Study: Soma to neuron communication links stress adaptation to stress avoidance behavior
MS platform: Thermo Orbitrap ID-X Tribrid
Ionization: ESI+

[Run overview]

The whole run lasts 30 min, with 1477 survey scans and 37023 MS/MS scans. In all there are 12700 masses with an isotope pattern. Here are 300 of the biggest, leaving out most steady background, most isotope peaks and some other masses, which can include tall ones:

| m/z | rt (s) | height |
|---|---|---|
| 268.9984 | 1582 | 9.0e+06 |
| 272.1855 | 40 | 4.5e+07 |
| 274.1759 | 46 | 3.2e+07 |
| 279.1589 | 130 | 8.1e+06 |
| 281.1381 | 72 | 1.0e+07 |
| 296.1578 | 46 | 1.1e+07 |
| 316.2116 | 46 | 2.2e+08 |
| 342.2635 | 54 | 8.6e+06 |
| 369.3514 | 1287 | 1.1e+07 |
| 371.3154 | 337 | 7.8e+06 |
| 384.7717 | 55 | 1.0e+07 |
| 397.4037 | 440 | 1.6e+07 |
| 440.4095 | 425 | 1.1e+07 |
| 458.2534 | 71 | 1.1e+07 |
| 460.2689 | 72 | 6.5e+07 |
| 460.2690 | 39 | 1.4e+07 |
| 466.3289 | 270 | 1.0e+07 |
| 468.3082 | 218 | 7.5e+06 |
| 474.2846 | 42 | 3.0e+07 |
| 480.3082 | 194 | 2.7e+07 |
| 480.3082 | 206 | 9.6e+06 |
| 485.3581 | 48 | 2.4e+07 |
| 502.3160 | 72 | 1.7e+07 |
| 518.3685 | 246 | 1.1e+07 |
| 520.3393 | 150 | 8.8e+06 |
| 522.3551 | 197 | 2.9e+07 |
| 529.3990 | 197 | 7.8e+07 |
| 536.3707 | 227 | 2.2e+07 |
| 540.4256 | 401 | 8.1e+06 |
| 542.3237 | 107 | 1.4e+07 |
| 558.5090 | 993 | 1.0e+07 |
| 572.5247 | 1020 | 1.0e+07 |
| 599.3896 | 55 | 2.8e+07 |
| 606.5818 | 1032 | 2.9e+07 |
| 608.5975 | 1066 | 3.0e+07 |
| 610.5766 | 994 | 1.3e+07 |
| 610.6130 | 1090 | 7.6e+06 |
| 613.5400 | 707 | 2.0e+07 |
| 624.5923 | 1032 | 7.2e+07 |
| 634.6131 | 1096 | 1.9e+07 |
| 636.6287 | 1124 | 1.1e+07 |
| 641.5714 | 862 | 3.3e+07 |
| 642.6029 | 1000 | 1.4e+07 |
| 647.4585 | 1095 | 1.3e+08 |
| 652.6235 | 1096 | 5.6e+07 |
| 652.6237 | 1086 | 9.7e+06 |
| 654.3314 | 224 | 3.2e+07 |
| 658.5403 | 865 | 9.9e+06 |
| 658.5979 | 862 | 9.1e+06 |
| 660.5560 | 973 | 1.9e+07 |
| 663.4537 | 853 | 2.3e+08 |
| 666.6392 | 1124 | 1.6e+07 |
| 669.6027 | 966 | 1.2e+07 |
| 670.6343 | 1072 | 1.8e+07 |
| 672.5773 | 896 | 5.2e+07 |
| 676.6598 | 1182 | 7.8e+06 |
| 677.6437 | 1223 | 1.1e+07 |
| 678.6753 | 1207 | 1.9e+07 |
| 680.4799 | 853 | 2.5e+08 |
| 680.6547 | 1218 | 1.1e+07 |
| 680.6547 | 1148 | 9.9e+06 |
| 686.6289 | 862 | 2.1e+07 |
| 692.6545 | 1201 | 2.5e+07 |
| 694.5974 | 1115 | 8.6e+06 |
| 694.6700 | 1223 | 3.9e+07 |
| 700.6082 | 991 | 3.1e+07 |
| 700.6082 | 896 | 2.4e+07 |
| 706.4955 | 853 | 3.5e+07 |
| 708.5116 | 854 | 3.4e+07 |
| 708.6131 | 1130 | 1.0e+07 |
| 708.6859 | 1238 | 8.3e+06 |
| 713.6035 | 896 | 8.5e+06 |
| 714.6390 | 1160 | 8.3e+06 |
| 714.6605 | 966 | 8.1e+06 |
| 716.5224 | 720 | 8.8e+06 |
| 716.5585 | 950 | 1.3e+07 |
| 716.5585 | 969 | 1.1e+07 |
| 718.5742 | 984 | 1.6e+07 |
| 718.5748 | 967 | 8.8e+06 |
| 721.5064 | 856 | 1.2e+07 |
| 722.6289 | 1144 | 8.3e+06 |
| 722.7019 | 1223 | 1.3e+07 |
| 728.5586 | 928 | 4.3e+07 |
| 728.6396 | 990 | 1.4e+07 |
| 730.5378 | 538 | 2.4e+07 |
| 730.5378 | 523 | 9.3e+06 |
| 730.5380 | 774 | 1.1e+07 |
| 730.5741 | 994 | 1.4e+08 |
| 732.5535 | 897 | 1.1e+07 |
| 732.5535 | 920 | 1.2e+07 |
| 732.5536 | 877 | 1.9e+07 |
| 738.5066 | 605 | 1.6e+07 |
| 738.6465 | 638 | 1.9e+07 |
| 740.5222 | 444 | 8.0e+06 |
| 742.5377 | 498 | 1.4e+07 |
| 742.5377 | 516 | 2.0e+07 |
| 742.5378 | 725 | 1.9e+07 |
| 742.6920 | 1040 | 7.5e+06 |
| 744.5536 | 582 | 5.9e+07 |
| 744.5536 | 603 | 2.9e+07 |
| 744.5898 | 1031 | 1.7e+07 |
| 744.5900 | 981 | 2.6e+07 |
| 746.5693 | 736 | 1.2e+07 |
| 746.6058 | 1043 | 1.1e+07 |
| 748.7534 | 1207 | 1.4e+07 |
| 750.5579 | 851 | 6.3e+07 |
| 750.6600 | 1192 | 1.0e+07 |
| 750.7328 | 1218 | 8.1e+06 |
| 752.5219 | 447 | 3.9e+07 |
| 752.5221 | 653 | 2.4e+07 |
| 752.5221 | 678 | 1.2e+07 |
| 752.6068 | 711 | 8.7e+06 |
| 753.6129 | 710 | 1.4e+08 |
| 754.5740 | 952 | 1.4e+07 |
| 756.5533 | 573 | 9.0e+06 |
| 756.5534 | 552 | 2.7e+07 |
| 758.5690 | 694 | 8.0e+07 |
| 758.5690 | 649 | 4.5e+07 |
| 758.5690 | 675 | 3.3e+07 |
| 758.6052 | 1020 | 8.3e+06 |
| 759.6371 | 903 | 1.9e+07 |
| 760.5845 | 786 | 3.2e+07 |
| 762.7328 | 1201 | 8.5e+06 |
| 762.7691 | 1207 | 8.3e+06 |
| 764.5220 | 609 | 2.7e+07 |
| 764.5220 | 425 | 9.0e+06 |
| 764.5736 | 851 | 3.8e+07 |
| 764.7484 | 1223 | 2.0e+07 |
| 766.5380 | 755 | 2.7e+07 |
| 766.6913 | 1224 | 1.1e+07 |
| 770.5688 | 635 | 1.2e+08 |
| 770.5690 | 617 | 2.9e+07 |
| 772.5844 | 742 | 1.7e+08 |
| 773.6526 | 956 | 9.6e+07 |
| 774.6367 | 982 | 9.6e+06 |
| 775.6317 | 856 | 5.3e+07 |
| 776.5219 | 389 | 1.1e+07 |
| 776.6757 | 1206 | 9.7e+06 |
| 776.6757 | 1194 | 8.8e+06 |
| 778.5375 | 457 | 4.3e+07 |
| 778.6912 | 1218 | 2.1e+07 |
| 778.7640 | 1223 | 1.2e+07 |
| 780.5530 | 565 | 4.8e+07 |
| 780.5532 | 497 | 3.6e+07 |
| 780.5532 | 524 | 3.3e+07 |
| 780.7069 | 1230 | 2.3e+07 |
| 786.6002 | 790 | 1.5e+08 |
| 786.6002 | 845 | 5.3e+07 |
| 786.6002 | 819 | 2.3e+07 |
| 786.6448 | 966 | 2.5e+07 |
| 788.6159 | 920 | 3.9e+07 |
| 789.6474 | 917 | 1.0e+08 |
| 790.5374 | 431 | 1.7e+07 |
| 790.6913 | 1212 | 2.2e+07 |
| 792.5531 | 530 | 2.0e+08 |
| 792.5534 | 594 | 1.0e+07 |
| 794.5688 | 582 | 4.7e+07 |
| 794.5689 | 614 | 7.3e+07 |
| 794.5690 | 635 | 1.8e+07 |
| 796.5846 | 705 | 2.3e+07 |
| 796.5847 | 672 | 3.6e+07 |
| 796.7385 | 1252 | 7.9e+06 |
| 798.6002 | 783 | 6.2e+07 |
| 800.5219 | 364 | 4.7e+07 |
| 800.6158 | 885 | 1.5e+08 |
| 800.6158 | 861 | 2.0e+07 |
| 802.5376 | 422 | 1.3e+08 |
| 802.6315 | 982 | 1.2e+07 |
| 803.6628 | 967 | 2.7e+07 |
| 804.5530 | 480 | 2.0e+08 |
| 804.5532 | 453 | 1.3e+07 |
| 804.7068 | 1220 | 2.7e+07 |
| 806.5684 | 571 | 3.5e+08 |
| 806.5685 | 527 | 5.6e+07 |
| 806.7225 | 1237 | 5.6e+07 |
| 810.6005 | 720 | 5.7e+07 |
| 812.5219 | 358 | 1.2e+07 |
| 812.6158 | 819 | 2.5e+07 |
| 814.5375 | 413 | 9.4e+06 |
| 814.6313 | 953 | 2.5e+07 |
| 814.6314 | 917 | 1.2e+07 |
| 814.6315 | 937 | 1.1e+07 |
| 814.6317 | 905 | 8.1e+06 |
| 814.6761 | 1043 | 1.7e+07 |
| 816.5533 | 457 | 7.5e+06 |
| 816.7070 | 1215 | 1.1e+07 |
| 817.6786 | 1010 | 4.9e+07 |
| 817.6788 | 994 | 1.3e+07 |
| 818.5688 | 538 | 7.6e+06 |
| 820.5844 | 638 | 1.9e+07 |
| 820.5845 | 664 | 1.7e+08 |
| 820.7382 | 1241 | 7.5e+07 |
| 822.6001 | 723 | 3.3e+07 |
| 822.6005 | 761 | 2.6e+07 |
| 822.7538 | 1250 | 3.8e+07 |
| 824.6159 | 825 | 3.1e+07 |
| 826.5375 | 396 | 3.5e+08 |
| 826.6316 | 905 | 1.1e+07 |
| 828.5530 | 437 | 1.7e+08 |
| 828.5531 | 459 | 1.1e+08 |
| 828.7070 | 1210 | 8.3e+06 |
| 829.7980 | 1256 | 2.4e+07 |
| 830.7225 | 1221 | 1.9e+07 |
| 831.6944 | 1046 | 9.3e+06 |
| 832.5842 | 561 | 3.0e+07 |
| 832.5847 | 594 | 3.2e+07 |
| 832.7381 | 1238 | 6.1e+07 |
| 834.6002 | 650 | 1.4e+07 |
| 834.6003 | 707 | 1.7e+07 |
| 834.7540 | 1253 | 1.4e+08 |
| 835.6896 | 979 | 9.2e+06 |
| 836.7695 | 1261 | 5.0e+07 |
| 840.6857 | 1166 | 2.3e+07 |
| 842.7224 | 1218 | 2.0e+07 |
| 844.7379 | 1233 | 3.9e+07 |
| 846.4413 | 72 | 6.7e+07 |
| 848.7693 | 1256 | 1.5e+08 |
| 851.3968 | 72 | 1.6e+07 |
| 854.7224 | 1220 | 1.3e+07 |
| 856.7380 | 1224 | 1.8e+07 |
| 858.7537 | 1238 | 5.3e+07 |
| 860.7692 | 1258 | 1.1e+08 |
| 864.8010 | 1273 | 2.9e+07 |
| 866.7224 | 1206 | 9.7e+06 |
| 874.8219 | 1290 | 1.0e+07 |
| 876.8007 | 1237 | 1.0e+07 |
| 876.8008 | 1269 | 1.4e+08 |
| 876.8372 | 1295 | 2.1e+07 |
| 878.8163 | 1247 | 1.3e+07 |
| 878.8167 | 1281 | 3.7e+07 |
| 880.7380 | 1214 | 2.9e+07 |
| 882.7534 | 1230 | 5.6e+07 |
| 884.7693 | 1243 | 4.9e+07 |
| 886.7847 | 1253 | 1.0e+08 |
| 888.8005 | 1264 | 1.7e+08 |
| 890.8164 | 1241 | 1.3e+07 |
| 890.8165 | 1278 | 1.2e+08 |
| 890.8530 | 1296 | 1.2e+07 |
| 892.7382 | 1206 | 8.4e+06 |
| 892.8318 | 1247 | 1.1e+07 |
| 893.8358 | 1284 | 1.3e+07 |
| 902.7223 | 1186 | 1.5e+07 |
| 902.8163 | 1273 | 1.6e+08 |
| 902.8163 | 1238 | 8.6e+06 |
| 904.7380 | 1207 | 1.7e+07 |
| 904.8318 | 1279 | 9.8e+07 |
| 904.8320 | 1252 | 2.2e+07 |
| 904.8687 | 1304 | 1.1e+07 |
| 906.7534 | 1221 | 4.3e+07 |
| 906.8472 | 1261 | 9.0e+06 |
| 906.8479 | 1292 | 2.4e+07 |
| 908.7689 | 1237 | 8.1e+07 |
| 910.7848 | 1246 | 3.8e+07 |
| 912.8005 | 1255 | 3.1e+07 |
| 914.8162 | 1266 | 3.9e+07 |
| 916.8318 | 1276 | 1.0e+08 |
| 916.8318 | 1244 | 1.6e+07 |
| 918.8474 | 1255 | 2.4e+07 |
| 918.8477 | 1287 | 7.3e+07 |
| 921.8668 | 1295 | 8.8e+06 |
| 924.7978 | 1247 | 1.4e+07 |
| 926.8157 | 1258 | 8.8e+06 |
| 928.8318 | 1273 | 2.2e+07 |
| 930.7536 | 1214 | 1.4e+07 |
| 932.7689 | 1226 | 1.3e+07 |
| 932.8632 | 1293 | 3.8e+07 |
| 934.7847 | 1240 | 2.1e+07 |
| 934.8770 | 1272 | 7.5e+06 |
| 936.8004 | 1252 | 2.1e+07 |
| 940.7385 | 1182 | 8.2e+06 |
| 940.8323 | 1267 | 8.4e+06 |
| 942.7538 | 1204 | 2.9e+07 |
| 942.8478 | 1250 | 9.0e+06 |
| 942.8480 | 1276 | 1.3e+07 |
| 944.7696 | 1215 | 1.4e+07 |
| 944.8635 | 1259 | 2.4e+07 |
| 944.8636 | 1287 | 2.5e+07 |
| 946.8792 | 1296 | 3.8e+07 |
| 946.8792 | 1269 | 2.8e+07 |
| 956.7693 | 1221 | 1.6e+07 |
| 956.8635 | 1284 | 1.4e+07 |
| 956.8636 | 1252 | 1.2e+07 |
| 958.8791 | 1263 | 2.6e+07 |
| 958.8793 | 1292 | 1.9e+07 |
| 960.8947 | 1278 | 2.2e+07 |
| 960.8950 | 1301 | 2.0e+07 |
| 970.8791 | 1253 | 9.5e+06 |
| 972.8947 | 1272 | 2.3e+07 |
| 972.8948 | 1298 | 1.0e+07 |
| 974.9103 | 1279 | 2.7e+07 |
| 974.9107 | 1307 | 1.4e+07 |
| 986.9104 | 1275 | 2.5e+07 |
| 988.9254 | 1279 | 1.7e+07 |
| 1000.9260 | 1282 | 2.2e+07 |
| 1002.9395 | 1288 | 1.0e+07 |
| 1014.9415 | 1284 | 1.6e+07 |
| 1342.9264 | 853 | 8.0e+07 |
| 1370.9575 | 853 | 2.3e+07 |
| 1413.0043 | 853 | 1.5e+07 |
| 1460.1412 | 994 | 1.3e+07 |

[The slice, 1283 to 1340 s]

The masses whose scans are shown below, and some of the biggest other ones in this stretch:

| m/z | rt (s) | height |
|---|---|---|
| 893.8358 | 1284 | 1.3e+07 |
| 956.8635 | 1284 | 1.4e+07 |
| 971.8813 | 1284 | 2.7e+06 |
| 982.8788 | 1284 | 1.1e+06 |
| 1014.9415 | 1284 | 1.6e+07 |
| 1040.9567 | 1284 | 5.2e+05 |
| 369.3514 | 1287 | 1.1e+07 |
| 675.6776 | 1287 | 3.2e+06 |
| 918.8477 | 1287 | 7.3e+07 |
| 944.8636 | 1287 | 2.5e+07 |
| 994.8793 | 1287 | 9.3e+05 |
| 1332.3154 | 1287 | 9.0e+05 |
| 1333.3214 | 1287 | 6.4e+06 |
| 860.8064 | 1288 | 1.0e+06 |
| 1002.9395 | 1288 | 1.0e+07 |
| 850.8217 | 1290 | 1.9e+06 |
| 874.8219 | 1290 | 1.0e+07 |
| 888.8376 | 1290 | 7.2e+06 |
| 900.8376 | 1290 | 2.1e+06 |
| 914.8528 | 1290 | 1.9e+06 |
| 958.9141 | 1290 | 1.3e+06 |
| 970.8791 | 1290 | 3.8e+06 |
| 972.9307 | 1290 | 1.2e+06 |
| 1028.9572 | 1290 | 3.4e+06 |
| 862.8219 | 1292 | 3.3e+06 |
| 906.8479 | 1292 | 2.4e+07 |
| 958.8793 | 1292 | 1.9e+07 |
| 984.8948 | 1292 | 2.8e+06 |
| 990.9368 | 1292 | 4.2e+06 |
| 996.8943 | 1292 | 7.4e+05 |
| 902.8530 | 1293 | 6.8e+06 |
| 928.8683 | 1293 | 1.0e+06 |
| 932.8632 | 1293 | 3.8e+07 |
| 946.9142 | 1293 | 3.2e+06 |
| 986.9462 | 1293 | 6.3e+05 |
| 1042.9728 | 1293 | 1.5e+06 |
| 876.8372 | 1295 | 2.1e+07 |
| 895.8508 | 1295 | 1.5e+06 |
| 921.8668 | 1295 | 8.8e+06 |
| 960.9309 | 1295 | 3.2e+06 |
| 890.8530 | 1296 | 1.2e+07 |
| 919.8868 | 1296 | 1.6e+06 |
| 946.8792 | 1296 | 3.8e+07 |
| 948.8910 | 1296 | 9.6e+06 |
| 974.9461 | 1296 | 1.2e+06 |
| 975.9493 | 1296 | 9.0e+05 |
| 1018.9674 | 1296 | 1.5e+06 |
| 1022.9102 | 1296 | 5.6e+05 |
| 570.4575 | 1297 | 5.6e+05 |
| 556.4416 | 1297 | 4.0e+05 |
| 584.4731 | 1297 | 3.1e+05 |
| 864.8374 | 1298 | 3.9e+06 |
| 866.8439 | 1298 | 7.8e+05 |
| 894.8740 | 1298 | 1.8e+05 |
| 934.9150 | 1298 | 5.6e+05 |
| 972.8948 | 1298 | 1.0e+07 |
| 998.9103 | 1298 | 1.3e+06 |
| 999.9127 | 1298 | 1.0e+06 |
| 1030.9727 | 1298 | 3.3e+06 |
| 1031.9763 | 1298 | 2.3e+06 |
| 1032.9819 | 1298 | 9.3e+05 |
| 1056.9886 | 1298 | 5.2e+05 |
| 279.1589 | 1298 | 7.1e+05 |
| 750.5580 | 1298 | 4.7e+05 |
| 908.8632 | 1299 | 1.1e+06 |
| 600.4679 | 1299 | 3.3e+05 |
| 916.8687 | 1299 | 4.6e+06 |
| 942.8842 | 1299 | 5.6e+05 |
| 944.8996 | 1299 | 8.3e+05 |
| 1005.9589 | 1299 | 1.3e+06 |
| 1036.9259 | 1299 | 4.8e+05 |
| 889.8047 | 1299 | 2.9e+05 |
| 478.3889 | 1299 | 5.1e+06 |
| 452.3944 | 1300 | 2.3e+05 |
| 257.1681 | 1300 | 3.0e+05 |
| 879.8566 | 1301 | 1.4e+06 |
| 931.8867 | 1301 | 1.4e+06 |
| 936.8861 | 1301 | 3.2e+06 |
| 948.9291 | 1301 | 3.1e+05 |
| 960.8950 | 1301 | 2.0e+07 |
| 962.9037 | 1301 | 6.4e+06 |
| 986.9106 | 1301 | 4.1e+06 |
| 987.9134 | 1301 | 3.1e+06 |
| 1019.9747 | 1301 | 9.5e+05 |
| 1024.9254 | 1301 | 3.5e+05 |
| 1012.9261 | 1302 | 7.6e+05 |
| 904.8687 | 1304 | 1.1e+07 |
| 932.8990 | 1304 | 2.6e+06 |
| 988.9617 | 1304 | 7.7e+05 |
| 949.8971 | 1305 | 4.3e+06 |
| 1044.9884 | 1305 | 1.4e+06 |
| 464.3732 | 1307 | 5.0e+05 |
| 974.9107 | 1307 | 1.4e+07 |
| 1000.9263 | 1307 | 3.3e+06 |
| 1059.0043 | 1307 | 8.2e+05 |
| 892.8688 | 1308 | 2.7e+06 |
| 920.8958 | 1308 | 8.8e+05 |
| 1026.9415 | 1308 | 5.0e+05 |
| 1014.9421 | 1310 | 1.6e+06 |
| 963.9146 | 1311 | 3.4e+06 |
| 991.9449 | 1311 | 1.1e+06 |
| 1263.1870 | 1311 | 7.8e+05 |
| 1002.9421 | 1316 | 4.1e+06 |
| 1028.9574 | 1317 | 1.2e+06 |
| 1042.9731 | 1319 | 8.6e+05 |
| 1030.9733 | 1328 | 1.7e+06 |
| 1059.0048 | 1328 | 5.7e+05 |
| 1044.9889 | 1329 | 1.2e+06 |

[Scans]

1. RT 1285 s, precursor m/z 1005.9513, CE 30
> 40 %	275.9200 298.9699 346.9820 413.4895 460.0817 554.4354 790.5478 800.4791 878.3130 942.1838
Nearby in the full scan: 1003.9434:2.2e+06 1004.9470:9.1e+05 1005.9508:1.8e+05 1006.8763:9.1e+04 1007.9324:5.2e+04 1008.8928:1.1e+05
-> Tentative composition C63H125N2O6+. This ion alone may not settle the call. Some main peaks are unassigned, so the spectrum may be mixed.

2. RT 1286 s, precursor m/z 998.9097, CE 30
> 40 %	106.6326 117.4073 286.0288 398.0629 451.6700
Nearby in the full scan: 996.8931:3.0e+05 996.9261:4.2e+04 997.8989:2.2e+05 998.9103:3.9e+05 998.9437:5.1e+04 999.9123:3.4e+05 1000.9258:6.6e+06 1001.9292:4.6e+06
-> Tentative composition C64H120NO6+. This scan alone may not settle the call. Some main peaks are unassigned, so the spectrum may be mixed.

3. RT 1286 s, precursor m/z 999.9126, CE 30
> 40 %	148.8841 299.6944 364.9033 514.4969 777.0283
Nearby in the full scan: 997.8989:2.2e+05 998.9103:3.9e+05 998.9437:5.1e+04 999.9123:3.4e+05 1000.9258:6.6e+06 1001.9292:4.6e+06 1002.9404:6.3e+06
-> Tentative composition C64H120NO6+. The selected precursor is its M+1 isotope peak.

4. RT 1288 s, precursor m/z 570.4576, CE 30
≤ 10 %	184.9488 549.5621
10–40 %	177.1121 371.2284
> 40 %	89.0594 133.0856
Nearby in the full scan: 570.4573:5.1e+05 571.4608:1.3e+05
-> C29H64NO9+; most likely C29H60O9 as [M+NH4]+. No structure assigned.
Annotated peaks:
m/z 89.0594 C4H9O2+
m/z 133.0856 C6H13O3+
m/z 177.1121 C8H17O4+
Ranked candidates for C29H60O9 [M+NH4]+:
CCCCCCCCCCCC(C)OCCOCCOCCOCCOCCOCCOCCOCCO (0.26)
CCCCCCCCCCCCCOCCOCCOCCOCCOCCOCCOCCOCCO (0.14)
CCCCCCCCCCC(CC)OCCOCCOCCOCCOCCOCCOCCOCCO (in silico) (0.04)
CCCCCCC(CCCCCC)OCCOCCOCCOCCOCCOCCOCCOCCO (in silico) (0.03)
something else (0.53)

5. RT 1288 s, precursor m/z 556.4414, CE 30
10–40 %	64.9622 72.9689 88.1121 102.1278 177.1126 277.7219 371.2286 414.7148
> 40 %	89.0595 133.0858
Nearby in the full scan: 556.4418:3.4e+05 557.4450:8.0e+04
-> [M+NH4]+ of C28H58O9; probably Octaethylene glycol monododecyl ether, CCCCCCCCCCCCOCCOCCOCCOCCOCCOCCOCCOCCO or a near isomer. Class: Organooxygen compounds.
Annotated peaks:
m/z 89.0595 C4H9O2+
m/z 133.0858 C6H13O3+
m/z 177.1126 C8H17O4+

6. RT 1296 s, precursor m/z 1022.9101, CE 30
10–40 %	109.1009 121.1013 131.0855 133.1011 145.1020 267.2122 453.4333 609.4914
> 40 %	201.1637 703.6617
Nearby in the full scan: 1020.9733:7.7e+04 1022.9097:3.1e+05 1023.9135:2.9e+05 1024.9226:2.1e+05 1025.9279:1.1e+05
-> The ion is C66H120NO6+. Class: Glycerolipids.
Annotated peaks:
m/z 109.1009 C8H13+
m/z 121.1013 C9H13+
m/z 131.0855 C10H11+
m/z 133.1011 C10H13+
m/z 201.1637 C15H21+
m/z 453.4333 C32H55N+•
m/z 703.6617 C49H85NO+•

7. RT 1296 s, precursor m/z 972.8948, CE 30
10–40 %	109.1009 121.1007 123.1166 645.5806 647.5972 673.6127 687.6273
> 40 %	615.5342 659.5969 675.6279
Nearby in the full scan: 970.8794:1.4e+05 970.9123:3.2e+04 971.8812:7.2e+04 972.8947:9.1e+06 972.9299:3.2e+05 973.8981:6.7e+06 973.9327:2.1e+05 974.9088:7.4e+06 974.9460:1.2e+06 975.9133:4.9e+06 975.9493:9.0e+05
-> [M+NH4]+ of TG 59:3, C62H114O6 (rule-based lipid annotation).
Annotated peaks:
m/z 109.1009 C8H13+
m/z 121.1007 C9H13+
m/z 123.1166 C9H15+
m/z 615.5342 C40H71O4+
m/z 645.5806 C42H77O4+
m/z 647.5972 C42H79O4+
m/z 659.5969 C43H79O4+
m/z 673.6127 C44H81O4+
m/z 675.6279 C44H83O4+
m/z 687.6273 C45H83O4+

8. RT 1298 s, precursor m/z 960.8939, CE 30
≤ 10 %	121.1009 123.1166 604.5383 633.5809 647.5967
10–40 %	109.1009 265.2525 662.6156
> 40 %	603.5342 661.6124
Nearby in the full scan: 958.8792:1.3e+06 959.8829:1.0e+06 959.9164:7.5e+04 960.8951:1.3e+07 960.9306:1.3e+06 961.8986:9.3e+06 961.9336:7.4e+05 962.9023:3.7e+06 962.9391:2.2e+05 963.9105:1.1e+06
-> [M+NH4]+ of TG 58:2, C61H114O6 (rule-based lipid annotation).
Annotated peaks:
m/z 109.1009 C8H13+
m/z 121.1009 C9H13+
m/z 123.1166 C9H15+
m/z 265.2525 C18H33O+
m/z 603.5342 C39H71O4+
m/z 633.5809 C41H77O4+
m/z 647.5967 C42H79O4+
m/z 661.6124 C43H81O4+

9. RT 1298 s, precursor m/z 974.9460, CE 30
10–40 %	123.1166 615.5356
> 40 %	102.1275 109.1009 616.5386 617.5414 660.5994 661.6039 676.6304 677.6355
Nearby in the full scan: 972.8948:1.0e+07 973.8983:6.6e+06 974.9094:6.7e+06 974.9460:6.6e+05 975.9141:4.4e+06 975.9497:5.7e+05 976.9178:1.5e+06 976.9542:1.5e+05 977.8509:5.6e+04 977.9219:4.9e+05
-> Low-mass fragments fit 123.1166 C9H15+, 109.1009 C8H13+, 102.1275 C6H16N+. No formula scored well. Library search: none. The spectrum may be mixed.

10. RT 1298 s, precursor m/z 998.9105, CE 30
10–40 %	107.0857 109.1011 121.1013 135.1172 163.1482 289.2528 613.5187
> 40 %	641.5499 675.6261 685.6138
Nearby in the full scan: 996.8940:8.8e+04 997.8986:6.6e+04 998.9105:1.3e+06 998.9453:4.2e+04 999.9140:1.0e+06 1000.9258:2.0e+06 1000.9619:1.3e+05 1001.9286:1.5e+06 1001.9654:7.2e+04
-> [M+NH4]+ of TG 61:4, C64H116O6 (rule-based lipid annotation). Only the total of carbons and double bonds is known.
Annotated peaks:
m/z 107.0857 C8H11+
m/z 109.1011 C8H13+
m/z 121.1013 C9H13+
m/z 135.1172 C10H15+
m/z 163.1482 C12H19+
m/z 289.2528 C20H33O+
m/z 613.5187 C40H69O4+
m/z 641.5499 C42H73O4+
m/z 675.6261 C44H83O4+

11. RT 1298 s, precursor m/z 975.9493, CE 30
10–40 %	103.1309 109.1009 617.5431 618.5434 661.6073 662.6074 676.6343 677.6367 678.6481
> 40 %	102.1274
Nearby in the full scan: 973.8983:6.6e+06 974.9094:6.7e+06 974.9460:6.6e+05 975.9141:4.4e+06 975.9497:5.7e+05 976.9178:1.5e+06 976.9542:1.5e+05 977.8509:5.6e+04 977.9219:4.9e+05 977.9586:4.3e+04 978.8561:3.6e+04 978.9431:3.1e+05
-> Low-mass fragments fit 109.1009 C8H13+, 102.1274 C6H16N+. No formula scored well. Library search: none. The spectrum may be mixed.

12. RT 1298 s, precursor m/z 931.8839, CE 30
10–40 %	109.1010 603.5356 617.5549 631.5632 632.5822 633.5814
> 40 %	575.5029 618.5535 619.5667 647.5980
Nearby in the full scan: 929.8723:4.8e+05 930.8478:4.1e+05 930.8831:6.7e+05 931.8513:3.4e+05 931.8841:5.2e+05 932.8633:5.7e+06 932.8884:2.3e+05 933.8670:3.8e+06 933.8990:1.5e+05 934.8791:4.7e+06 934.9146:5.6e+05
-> Low-mass fragments fit 109.1010 C8H13+. No formula scored well. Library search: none.

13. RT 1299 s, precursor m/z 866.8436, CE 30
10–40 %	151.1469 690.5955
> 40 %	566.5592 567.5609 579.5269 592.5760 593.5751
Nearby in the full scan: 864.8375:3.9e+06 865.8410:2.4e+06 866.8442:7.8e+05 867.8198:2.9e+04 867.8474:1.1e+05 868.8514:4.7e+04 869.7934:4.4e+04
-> Tentative composition C55H110NO5+. The selected precursor is its M+2 isotope peak.

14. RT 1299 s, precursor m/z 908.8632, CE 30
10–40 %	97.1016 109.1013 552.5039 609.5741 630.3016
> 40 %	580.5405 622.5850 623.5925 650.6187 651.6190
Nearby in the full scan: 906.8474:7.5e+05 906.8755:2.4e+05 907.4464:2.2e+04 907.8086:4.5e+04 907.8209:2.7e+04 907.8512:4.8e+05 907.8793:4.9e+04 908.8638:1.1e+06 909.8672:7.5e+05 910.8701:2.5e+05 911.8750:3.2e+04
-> Tentative composition C57H114NO6+.

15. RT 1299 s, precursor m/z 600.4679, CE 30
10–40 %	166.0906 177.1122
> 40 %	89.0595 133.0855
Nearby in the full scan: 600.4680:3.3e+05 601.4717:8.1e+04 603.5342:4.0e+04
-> [M+NH4]+ of C30H62O10; probably Polidocanol, CCCCCCCCCCCCOCCOCCOCCOCCOCCOCCOCCOCCOCCO or a near isomer. Class: Organooxygen compounds.
Annotated peaks:
m/z 89.0595 C4H9O2+
m/z 133.0855 C6H13O3+
m/z 177.1122 C8H17O4+

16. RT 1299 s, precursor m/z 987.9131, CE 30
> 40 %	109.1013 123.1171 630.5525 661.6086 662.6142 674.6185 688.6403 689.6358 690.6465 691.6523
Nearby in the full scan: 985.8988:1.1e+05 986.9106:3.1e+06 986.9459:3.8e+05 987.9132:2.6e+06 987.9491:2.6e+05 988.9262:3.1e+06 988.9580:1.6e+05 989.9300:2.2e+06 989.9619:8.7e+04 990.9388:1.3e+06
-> The ion is C63H120NO6+. The selected precursor is its M+1 isotope peak.

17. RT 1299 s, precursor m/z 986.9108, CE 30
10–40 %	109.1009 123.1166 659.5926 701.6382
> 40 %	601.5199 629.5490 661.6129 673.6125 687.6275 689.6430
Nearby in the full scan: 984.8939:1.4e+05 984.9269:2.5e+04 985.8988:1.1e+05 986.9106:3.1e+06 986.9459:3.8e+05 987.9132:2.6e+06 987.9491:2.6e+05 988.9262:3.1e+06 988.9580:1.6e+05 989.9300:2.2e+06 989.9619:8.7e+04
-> triacylglycerol; TG 60:3; C63H116O6; [M+NH4]+. Sum composition; the individual chains are not resolved.
Annotated peaks:
m/z 109.1009 C8H13+
m/z 123.1166 C9H15+
m/z 629.5490 C41H73O4+
m/z 661.6129 C43H81O4+
m/z 673.6125 C44H81O4+
m/z 687.6275 C45H83O4+
m/z 689.6430 C45H85O4+

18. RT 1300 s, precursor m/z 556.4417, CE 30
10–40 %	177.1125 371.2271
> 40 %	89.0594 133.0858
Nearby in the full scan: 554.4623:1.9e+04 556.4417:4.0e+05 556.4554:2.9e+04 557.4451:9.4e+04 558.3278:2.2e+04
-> [M+NH4]+ of C28H58O9; probably Octaethylene glycol monododecyl ether, CCCCCCCCCCCCOCCOCCOCCOCCOCCOCCOCCOCCO or a near isomer. Class: Organooxygen compounds.
Annotated peaks:
m/z 89.0594 C4H9O2+
m/z 133.0858 C6H13O3+
m/z 177.1125 C8H17O4+
m/z 371.2271 C16H35O9+ loss of C12H27N

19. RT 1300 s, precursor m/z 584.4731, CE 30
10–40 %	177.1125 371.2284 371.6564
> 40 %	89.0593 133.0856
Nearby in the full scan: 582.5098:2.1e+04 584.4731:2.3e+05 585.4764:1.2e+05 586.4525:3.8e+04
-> [M+NH4]+ of C30H62O9; a weak lead is CCCCCCCCCCCCCCOCCOCCOCCOCCOCCOCCOCCOCCO or something close to it. Class: Organooxygen compounds.
Annotated peaks:
m/z 89.0593 C4H9O2+
m/z 133.0856 C6H13O3+
m/z 177.1125 C8H17O4+

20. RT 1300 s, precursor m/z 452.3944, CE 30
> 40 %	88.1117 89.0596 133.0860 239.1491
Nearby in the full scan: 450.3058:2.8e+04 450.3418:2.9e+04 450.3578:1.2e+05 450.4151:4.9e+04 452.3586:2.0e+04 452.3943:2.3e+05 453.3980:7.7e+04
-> Tentative composition C24H54NO6+. Class: Organooxygen compounds.
Annotated peaks:
m/z 239.1491 C10H23O6+

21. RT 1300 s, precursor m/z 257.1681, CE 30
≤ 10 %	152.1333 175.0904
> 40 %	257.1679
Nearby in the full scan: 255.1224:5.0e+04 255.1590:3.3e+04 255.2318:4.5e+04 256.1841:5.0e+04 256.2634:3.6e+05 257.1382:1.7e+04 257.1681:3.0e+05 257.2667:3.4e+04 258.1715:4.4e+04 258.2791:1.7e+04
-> C13H25N2OS+; most likely C13H24N2OS as [M+H]+. No structure assigned. This scan alone may not settle the call.
Annotated peaks:
m/z 175.0904 C7H15N2OS+ loss of C6H10
m/z 257.1679 precursor

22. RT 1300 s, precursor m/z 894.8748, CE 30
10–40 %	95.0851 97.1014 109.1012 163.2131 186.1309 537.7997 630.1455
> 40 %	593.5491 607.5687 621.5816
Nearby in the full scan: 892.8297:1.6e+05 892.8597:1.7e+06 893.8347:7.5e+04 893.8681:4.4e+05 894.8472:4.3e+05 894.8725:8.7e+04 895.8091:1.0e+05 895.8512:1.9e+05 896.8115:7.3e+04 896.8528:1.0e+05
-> Tentative composition C57H114NO5+. The spectrum may be mixed.

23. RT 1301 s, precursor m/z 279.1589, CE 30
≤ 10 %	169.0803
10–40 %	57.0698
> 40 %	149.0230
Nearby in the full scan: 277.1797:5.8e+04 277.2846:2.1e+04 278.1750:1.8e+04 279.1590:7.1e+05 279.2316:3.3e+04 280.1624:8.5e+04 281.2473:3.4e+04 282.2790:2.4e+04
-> C16H23O4+; most likely C16H22O4 as [M+H]+. No structure assigned.
Annotated peaks:
m/z 57.0698 C4H9+
m/z 149.0230 C8H5O3+ loss of C8H18O
Ranked candidates for C16H22O4 [M+H]+:
Dibutyl phthalate, CCCCOC(=O)c1ccccc1C(=O)OCCCC (0.32)
Diisobutyl phthalate, CC(C)COC(=O)c1ccccc1C(=O)OCC(C)C (0.09)
Octyl hydrogen phthalate, CCCCCCCCOC(=O)c1ccccc1C(=O)O (0.04)
MEHP, CCCCC(CC)COC(=O)c1ccccc1C(=O)O (0.04)
something else (0.51)

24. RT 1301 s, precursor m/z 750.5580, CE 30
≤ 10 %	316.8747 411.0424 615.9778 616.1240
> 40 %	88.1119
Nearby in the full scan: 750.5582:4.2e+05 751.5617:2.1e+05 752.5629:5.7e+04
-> Low-mass fragments fit 88.1119 C5H14N+. Candidate ion formulas, none certain: C47H77NO4P+, score 0.28. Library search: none.

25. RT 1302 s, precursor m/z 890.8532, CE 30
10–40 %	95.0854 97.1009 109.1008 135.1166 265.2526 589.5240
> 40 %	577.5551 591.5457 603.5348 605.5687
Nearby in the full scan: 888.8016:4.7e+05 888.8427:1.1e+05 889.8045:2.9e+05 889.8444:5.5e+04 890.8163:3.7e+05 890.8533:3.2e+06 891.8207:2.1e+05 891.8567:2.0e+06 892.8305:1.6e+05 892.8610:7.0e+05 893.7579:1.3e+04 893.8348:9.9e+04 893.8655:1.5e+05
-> The ion is C57H112NO5+.

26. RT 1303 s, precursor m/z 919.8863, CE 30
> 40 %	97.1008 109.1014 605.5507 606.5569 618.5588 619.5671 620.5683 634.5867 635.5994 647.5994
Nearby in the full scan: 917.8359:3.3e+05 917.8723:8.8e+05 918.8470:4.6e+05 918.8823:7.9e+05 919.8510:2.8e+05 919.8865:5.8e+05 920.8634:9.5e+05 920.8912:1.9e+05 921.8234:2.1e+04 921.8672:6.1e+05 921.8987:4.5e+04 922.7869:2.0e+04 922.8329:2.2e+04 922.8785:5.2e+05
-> The ion is C59H116NO5+. The selected precursor is its M+1 isotope peak.

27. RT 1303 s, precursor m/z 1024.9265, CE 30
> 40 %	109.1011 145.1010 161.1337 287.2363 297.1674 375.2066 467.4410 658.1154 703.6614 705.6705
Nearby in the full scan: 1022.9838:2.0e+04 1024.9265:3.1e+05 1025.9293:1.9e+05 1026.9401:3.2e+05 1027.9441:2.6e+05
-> The ion is C66H122NO6+. Class: Glycerolipids.
Annotated peaks:
m/z 109.1011 C8H13+
m/z 145.1010 C11H13+
m/z 287.2363 C20H31O+
m/z 703.6614 C49H85NO+•

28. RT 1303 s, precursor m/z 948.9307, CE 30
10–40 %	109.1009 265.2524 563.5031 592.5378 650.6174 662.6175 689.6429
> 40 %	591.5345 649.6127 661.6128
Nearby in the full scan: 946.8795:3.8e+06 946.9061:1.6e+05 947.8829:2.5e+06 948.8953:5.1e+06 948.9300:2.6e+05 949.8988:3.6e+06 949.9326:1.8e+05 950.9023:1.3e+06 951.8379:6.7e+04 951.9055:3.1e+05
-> Tentative composition C61H122NO5+. Some main peaks are unassigned, so the spectrum may be mixed. The spectrum may be mixed.

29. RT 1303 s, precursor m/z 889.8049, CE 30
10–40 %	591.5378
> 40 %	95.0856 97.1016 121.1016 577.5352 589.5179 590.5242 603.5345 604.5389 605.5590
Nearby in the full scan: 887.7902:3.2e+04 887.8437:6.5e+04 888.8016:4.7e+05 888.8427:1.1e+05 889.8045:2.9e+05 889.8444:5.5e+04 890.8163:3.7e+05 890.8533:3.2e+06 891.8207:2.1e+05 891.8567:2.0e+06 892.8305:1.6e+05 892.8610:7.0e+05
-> The ion is C56H106NO6+. Class: Glycerolipids. The selected precursor is its M+1 isotope peak.

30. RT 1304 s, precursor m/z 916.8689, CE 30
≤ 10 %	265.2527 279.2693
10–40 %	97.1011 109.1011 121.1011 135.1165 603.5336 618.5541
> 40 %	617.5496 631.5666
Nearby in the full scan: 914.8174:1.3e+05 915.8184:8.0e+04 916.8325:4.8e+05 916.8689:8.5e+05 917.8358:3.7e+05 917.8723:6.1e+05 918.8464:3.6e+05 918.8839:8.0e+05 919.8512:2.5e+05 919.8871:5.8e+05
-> C59H114NO5+; most likely C59H110O5 as [M+NH4]+. No structure assigned.
Annotated peaks:
m/z 97.1011 C7H13+
m/z 109.1011 C8H13+
m/z 121.1011 C9H13+
m/z 135.1165 C10H15+
m/z 265.2527 C18H33O+
m/z 603.5336 C39H71O4+
m/z 617.5496 C40H73O4+
m/z 631.5666 C41H75O4+

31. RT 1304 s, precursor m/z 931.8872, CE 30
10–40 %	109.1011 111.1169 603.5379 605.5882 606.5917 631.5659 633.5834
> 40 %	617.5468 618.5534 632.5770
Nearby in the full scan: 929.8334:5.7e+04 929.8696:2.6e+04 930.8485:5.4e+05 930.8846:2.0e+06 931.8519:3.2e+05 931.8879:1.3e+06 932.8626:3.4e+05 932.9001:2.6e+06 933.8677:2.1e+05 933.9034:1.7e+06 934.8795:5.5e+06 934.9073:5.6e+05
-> Tentative composition C60H116NO5+. The selected precursor is its M+1 isotope peak.

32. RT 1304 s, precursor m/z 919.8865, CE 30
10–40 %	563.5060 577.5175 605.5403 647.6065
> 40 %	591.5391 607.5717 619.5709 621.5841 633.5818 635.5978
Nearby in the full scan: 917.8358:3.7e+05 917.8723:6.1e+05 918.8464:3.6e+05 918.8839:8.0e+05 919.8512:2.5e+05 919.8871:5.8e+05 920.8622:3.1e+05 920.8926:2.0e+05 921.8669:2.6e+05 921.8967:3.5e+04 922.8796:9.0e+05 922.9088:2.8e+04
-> The ion is C59H116NO5+. The selected precursor is its M+1 isotope peak.

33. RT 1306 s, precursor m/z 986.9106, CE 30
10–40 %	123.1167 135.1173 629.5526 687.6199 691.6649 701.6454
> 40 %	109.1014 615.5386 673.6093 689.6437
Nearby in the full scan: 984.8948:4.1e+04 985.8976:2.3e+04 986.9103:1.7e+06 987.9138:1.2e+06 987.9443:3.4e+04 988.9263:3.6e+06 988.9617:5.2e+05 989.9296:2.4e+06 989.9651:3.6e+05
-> The ion is C63H120NO6+.

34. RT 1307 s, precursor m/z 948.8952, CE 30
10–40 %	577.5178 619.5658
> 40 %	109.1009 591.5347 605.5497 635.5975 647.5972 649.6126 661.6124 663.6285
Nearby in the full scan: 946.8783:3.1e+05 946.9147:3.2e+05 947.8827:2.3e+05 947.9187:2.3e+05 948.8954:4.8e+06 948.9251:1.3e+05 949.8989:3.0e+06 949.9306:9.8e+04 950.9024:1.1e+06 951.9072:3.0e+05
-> Lipid: TG 57:1 (C60H114O6, [M+NH4]+). Sum composition; the individual chains are not resolved.
Annotated peaks:
m/z 109.1009 C8H13+
m/z 577.5178 C37H69O4+
m/z 591.5347 C38H71O4+
m/z 605.5497 C39H73O4+
m/z 619.5658 C40H75O4+
m/z 635.5975 C41H79O4+
m/z 647.5972 C42H79O4+
m/z 649.6126 C42H81O4+
m/z 661.6124 C43H81O4+
m/z 663.6285 C43H83O4+

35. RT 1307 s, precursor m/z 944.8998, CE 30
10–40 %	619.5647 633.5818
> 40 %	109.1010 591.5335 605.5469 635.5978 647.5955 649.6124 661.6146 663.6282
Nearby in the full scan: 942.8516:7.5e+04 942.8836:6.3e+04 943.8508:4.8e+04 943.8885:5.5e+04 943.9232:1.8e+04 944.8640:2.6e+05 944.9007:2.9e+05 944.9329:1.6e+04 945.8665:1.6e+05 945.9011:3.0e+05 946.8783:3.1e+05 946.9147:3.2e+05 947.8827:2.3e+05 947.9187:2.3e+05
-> Tentative composition C61H118NO5+.
Annotated peaks:
m/z 109.1010 C8H13+
m/z 591.5335 C38H71O4+
m/z 619.5647 C40H75O4+
m/z 633.5818 C41H77O4+
m/z 635.5978 C41H79O4+
m/z 647.5955 C42H79O4+
m/z 649.6124 C42H81O4+
m/z 663.6282 C43H83O4+

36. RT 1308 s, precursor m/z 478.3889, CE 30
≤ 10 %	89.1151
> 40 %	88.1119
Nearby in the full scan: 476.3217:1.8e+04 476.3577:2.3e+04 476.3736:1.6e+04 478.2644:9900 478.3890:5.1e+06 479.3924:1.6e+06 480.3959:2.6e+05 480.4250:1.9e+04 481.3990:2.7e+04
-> The ion is C29H52NO4+. Class: Steroids and steroid derivatives.
Annotated peaks:
m/z 88.1119 C5H14N+

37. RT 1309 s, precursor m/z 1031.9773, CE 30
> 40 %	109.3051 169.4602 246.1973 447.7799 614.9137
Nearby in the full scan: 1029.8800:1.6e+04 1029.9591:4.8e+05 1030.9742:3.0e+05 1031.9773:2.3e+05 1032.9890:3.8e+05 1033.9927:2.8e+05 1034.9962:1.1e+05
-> Tentative composition C66H128NO6+. The selected precursor is its M+1 isotope peak.

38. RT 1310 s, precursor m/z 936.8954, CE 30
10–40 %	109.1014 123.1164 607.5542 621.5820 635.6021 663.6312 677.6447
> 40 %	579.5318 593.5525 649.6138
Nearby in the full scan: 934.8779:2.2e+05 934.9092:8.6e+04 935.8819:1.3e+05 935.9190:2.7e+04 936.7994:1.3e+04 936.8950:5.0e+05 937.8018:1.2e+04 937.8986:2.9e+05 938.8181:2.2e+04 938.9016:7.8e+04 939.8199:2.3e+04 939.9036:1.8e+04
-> Lipid: TG 56:0 (C59H114O6, [M+NH4]+).
Annotated peaks:
m/z 109.1014 C8H13+
m/z 123.1164 C9H15+
m/z 621.5820 C40H77O4+
m/z 677.6447 C44H85O4+

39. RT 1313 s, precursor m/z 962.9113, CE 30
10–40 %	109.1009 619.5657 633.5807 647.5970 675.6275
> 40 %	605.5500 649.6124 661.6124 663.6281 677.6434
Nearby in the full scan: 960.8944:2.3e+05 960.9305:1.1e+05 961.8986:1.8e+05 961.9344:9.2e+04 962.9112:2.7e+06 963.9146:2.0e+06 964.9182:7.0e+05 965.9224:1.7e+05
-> Lipid: TG 58:1 (C61H116O6, [M+NH4]+). Only the total of carbons and double bonds is known.
Annotated peaks:
m/z 109.1009 C8H13+
m/z 605.5500 C39H73O4+
m/z 619.5657 C40H75O4+
m/z 633.5807 C41H77O4+
m/z 647.5970 C42H79O4+
m/z 649.6124 C42H81O4+
m/z 661.6124 C43H81O4+
m/z 663.6281 C43H83O4+
m/z 675.6275 C44H83O4+
m/z 677.6434 C44H85O4+

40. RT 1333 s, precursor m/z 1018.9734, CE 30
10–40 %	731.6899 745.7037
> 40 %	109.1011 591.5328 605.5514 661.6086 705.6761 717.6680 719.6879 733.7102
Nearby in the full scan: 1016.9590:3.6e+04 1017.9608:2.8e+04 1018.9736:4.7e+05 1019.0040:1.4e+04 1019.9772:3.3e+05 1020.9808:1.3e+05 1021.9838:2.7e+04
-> Level 3: TG 62:1 | C65H124O6 | [M+NH4]+. Sum composition; the individual chains are not resolved.
Annotated peaks:
m/z 109.1011 C8H13+
m/z 591.5328 C38H71O4+
m/z 705.6761 C46H89O4+
m/z 719.6879 C47H91O4+
m/z 731.6899 C48H91O4+
m/z 745.7037 C49H93O4+

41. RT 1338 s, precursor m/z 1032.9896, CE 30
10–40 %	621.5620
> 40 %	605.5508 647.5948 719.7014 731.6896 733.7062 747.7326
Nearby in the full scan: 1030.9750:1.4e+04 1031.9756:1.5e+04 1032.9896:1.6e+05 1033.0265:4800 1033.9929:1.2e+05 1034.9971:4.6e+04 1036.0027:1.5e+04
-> C66H130NO6+; most likely C66H126O6 as [M+NH4]+. No structure assigned.
Annotated peaks:
m/z 605.5508 C39H73O4+
m/z 647.5948 C42H79O4+
m/z 731.6896 C48H91O4+
m/z 733.7062 C48H93O4+

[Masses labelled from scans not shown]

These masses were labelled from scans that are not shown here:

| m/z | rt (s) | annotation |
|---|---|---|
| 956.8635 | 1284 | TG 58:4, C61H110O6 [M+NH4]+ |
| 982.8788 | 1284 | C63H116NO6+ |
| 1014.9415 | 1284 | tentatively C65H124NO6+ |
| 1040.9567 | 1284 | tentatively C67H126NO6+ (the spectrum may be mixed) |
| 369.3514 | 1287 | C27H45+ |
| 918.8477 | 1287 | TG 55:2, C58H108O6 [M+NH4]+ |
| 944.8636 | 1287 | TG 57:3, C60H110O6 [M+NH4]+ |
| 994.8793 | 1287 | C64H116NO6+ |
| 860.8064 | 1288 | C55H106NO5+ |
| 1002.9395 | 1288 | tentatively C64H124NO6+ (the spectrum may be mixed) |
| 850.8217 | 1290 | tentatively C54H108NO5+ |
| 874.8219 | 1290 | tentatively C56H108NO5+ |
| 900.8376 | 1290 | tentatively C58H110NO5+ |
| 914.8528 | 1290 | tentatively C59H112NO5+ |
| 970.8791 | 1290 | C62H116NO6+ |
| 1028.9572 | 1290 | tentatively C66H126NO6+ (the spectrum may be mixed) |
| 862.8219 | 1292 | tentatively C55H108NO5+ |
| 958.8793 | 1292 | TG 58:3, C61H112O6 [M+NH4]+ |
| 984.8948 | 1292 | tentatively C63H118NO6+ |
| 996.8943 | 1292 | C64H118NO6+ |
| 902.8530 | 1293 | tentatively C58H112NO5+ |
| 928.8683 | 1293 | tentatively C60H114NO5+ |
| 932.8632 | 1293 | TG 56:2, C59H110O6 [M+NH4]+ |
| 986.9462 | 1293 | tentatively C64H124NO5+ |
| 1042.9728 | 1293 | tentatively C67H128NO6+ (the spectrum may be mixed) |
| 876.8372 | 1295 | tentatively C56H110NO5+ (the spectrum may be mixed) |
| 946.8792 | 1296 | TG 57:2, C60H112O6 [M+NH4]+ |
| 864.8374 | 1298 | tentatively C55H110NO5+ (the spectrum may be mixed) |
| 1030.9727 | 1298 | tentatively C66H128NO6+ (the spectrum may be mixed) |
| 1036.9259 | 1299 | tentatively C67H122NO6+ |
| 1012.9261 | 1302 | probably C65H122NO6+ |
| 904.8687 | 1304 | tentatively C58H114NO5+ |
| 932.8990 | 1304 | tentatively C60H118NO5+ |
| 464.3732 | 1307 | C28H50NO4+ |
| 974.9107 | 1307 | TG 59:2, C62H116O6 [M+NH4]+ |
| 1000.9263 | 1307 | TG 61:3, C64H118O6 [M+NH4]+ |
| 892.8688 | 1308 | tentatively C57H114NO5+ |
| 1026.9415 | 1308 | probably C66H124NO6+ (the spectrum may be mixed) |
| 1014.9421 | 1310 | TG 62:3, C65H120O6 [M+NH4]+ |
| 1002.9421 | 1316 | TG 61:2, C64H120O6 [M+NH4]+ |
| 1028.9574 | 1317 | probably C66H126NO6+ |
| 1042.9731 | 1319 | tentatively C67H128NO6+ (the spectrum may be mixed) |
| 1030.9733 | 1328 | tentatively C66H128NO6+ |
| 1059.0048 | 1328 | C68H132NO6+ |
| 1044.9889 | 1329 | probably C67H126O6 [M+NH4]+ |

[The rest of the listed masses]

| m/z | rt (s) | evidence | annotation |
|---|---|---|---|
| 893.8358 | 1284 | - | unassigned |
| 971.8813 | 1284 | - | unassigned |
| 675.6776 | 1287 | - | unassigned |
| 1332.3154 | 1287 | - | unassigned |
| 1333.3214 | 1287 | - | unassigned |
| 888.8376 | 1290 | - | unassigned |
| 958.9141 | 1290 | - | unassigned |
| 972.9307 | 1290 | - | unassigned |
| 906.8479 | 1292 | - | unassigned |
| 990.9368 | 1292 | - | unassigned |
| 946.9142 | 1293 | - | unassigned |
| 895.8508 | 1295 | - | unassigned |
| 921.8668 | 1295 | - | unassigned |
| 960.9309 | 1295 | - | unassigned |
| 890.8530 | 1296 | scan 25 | probably C57H112NO5+ |
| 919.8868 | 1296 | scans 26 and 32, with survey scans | probably an isotope peak of 918.8818 |
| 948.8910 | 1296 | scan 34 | TG 57:1, C60H114O6 [M+NH4]+ |
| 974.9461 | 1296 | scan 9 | unassigned |
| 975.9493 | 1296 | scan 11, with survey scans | probably an isotope peak of 974.9461 |
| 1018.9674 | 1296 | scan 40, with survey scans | probably an isotope peak of 1016.9568, and not the ion that its scan alone suggests |
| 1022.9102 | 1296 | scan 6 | C66H120NO6+ |
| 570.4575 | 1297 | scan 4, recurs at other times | probably C29H60O9 [M+NH4]+ (perhaps background, or a peak's tail) |
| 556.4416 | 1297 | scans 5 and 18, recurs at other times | likely Octaethylene glycol monododecyl ether or an isomer, C28H58O9 [M+NH4]+, usually a lab contaminant (perhaps background, or a peak's tail) |
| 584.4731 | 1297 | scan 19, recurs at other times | tentatively CCCCCCCCCCCCCCOCCOCCOCCOCCOCCOCCOCCOCCO or an isomer, C30H62O9 [M+NH4]+, usually a lab contaminant (perhaps background, or a peak's tail) |
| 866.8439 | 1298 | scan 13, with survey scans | probably an isotope peak of 864.8374 |
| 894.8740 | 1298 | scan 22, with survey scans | probably an isotope peak of 890.8530 |
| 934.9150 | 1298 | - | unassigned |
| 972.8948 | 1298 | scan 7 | TG 59:3, C62H114O6 [M+NH4]+ |
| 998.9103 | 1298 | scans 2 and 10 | TG 61:4, C64H116O6 [M+NH4]+ |
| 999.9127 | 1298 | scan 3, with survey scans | probably an isotope peak of 998.9103 |
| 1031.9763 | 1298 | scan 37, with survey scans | probably an isotope peak of 1030.9727 |
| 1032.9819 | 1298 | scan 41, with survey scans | probably an isotope peak of 1030.9727, and not the ion that its scan alone suggests |
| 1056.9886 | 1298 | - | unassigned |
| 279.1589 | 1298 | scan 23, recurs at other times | probably C16H22O4 [M+H]+ (perhaps background, or a peak's tail) |
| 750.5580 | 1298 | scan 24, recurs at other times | unassigned (perhaps background, or a peak's tail) |
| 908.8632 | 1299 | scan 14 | tentatively C57H114NO6+ |
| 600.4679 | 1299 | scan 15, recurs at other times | likely Polidocanol or an isomer, C30H62O10 [M+NH4]+, usually a lab contaminant (perhaps background, or a peak's tail) |
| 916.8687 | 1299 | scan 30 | probably C59H110O5 [M+NH4]+ |
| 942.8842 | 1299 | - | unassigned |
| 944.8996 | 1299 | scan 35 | tentatively C61H118NO5+ |
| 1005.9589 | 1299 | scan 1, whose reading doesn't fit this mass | unassigned |
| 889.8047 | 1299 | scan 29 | perhaps an isotope peak of C56H106NO6+ |
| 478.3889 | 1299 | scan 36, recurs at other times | C29H52NO4+ (perhaps background, or a peak's tail) |
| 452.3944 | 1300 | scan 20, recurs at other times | tentatively C24H54NO6+ (perhaps background, or a peak's tail) |
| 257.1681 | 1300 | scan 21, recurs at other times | probably C13H24N2OS [M+H]+ (perhaps background, or a peak's tail) |
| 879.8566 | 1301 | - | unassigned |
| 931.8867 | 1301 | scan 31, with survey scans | probably an isotope peak of 930.8842 |
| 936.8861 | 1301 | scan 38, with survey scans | probably an isotope peak of 934.8792, and not the ion that its scan alone suggests |
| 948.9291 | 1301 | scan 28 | tentatively C61H122NO5+ (the spectrum may be mixed) |
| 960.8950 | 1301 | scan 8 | TG 58:2, C61H114O6 [M+NH4]+ |
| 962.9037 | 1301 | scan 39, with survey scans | probably an isotope peak of 960.8950, and not the ion that its scan alone suggests |
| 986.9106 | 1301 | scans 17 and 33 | TG 60:3, C63H116O6 [M+NH4]+ |
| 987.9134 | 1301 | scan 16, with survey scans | probably an isotope peak of 986.9106 |
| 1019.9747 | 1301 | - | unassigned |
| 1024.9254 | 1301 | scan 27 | C66H122NO6+ |
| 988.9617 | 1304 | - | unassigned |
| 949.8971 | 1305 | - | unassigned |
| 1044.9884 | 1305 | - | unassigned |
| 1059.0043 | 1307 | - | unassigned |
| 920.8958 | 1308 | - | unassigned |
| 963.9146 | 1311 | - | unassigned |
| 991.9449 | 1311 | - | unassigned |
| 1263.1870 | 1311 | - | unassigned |